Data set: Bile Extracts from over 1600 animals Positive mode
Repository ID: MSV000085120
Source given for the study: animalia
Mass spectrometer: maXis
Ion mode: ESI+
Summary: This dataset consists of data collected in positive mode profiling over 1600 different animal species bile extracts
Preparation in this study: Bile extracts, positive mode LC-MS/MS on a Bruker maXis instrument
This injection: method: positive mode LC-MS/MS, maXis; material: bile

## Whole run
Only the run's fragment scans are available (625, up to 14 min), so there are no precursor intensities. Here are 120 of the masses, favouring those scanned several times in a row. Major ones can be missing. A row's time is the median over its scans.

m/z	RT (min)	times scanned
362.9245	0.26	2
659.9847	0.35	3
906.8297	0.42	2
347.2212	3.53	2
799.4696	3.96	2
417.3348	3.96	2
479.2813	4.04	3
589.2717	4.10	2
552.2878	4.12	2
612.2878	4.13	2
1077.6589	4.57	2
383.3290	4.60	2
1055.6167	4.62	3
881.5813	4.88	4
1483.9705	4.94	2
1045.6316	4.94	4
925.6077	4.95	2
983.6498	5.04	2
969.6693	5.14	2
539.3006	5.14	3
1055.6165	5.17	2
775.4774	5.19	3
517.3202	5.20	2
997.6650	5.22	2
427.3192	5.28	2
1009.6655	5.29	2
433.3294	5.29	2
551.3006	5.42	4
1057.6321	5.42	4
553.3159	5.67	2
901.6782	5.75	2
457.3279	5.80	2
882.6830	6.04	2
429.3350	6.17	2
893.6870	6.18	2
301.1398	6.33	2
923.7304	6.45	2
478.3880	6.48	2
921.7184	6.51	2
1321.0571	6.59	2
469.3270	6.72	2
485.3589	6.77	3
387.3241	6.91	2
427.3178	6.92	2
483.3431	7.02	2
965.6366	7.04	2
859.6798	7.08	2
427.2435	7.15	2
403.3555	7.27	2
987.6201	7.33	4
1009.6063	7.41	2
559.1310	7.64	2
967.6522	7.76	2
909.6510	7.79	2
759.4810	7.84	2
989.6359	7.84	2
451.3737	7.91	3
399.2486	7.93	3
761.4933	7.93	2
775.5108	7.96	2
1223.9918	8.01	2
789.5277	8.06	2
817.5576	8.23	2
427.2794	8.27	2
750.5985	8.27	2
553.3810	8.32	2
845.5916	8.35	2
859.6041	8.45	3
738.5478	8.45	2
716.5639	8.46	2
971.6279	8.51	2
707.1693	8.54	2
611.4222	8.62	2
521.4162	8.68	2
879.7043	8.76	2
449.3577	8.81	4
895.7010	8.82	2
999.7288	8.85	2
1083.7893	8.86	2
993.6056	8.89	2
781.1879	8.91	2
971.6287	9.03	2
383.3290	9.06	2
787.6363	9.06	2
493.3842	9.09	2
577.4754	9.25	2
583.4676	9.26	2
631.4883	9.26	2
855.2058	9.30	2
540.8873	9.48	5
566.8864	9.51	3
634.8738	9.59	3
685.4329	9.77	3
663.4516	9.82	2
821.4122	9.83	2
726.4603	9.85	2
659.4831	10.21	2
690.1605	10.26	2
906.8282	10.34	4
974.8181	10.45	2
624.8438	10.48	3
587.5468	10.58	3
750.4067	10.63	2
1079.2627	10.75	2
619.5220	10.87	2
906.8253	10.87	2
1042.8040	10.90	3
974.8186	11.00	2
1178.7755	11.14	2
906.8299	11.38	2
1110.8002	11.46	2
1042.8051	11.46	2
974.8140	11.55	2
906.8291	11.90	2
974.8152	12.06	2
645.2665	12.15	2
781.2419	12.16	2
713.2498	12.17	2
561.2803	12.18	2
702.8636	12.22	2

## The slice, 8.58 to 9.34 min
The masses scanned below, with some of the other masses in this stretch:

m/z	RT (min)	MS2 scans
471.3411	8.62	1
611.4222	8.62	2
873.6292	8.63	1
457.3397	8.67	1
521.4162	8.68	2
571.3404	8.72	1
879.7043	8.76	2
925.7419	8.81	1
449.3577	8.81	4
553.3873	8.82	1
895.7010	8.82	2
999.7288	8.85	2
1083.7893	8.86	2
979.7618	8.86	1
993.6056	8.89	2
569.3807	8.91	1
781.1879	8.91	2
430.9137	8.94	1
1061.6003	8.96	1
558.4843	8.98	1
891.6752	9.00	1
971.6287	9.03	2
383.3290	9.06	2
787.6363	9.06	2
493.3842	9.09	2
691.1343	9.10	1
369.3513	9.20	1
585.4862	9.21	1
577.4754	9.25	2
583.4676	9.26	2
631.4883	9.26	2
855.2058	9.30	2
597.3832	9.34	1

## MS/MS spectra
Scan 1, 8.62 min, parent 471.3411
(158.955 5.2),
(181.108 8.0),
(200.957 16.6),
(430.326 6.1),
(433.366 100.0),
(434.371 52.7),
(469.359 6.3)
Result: Ion formula probably C30H47O4+. Possibly formed in the source. Some main peaks are unassigned, so the spectrum may be mixed.

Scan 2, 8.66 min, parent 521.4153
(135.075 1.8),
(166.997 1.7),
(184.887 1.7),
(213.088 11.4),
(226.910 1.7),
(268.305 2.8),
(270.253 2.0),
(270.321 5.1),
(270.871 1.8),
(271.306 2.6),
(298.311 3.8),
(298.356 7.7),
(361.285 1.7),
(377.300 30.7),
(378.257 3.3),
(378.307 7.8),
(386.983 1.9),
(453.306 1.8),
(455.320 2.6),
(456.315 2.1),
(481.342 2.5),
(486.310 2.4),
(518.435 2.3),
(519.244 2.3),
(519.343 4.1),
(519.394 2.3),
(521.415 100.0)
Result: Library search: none. Tentative formulas, best first: C27H57N2O7+, score 0.12.

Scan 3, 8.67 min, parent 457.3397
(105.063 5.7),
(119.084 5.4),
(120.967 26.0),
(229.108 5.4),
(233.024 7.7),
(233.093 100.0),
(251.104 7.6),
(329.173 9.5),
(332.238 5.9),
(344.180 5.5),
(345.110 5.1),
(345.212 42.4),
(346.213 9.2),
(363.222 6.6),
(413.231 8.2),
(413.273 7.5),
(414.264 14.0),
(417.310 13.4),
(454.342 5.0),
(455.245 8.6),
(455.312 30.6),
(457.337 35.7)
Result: [M+Na]+ of C24H51O4P; best candidate, uncertain: Tris(2-ethylhexyl)phosphate, CCCCC(CC)COP(=O)(OCC(CC)CCCC)OCC(CC)CCCC.

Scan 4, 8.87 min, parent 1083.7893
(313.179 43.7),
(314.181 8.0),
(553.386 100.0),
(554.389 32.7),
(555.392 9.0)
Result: The ion is C60H116NaO10S2+. This ion alone may not settle the call. Some main peaks are unassigned, so the spectrum may be mixed.

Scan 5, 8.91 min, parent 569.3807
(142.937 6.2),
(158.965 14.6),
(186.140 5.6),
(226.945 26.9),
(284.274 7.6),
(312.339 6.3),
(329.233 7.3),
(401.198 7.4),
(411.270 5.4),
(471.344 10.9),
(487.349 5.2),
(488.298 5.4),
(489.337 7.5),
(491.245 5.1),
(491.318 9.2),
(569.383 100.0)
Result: The ion is C33H54NaO6+. This ion alone may not settle the call.

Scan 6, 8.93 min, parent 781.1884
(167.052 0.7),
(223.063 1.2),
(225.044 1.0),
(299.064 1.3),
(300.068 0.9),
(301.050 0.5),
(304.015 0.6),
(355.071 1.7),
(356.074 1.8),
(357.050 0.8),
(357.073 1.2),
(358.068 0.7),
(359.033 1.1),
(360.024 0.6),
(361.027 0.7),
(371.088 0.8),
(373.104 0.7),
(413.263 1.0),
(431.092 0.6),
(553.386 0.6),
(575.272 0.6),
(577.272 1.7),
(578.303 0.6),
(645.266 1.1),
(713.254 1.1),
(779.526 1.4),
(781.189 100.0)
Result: Likely siloxane background ion. A better scan would help confirm this.

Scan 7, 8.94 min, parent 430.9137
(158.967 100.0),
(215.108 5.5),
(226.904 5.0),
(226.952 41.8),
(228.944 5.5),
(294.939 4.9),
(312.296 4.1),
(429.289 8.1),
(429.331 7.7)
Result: Likely salt cluster ion.

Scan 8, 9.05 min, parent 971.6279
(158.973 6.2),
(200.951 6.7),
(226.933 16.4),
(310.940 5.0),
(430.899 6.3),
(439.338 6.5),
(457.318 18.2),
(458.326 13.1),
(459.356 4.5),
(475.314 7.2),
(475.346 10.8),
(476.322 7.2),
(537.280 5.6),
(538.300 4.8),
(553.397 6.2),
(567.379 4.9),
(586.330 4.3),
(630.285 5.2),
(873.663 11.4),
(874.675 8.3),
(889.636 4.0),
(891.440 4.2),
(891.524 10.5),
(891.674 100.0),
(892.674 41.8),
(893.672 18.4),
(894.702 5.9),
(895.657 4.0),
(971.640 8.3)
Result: Ion formula probably C51H92N2O13P+. This ion alone may not settle the call.
Peak assignments: 971.640 = precursor; 891.674 = C51H91N2O10+ (HPO3 lost); 873.663 = C51H89N2O9+ (H3PO4 lost); 476.322 = C24H46NO8+; 226.933 = C2N2O9P+

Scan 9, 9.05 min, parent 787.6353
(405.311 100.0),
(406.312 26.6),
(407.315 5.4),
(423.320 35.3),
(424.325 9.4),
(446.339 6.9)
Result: The ion is C54H84NaO2+.
Peak assignments: 423.320 = C27H44NaO2+

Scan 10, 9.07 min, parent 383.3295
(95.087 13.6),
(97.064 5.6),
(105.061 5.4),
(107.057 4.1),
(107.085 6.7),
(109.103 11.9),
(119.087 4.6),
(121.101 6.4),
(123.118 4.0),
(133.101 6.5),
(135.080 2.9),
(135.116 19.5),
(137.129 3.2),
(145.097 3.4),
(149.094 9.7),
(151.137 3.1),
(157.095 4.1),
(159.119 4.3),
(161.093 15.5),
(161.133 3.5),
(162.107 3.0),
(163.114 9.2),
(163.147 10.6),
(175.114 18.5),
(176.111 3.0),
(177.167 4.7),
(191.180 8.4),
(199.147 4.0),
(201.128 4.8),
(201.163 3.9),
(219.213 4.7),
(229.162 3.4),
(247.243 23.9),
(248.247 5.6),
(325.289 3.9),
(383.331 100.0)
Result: Ion formula probably C27H43O+. A better scan would help confirm this.

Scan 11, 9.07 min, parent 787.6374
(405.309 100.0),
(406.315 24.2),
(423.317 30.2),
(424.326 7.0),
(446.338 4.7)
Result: Ion formula probably C54H84NaO2+. A better scan would help confirm this.
Peak assignments: 405.309 = C27H42NaO+

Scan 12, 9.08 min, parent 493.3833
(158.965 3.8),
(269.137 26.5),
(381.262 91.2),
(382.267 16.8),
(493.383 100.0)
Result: Likely formula C28H54O5 ([M+Na]+, ion C28H54NaO5+).
Peak assignments: 493.383 = precursor; 381.262 = C20H38NaO5+ (C8H16 lost)
Chance of each structure for C28H54O5 [M+Na]+: 2-ethylhexyl 6-[6-(2-ethylhexoxy)-6-oxohexoxy]hexanoate, CCCCC(CC)COC(=O)CCCCCOCCCCCC(=O)OCC(CC)CCCC 0.21; CCCCC(CC)COC(=O)CC(OCC(CC)CCCC)C(=O)OCC(CC)CCCC (in silico) 0.03; something else 0.76

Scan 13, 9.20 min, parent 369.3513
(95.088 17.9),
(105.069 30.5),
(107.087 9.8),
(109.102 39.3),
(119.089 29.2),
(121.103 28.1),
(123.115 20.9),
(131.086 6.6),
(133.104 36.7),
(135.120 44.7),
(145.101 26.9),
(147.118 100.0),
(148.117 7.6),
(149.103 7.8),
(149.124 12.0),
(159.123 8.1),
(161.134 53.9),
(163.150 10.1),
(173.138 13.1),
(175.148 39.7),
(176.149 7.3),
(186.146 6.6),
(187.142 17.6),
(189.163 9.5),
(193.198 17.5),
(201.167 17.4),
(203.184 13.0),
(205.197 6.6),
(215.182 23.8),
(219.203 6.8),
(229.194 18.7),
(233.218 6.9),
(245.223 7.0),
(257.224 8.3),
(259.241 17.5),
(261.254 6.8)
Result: The ion is C27H45+.

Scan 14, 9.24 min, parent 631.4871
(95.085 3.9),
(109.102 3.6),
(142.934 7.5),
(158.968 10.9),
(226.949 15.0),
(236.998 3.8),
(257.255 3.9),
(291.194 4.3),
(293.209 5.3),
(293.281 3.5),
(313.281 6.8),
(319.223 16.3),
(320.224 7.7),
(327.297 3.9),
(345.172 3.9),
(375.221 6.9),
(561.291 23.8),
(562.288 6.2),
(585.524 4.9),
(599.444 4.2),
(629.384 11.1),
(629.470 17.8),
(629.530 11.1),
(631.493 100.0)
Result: The ion is C37H68NaO6+. A better scan would help confirm this.

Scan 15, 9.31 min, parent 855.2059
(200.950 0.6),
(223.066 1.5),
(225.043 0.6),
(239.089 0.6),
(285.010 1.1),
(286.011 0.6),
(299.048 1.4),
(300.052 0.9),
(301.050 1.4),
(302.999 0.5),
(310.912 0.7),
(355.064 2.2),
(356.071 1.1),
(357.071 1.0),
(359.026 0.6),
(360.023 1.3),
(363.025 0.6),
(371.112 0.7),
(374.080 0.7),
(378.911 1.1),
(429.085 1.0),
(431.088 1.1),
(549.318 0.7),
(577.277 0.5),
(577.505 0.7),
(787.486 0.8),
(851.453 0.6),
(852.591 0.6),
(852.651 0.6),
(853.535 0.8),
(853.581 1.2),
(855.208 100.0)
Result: Ion formula probably C42H40NaO18+.
Peak assignments: 855.208 = precursor; 359.026 = C13H11O12+; 302.999 = C10H7O11+; 285.010 = C7H9O12+

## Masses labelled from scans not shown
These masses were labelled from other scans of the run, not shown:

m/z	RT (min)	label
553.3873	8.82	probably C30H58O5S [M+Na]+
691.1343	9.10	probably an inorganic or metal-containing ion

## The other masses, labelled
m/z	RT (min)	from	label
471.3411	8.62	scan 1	tentatively C30H47O4+ (the spectrum may be mixed)
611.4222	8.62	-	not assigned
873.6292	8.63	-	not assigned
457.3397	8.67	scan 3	tentatively Tris(2-ethylhexyl)phosphate, C24H51O4P [M+Na]+, usually a lab contaminant
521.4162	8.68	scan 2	not assigned
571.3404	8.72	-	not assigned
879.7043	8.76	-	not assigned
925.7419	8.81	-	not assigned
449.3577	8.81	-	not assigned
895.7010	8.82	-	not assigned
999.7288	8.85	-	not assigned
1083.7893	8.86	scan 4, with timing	probably [2M+Na]+ of the molecule that gives 553.3873 (C30H58O5S)
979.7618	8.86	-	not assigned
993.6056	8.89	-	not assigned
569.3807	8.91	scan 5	probably C33H54NaO6+
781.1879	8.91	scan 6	probably a siloxane background ion
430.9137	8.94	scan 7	probably a salt cluster ion
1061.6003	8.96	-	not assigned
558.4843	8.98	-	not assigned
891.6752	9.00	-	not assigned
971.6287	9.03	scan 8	tentatively C51H92N2O13P+
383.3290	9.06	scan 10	tentatively C27H43O+
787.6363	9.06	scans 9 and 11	C54H84NaO2+
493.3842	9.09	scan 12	probably C28H54O5 [M+Na]+
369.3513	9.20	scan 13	probably C27H45+
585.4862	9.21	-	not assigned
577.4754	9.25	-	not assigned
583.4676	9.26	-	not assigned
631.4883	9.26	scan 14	probably C37H68NaO6+
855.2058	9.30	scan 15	tentatively C42H40NaO18+
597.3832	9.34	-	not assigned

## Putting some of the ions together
- At 8.82 min, 2 masses probably come from one molecule, C30H58O5S: 553.3873 [M+Na]+ and 1083.7893 [2M+Na]+.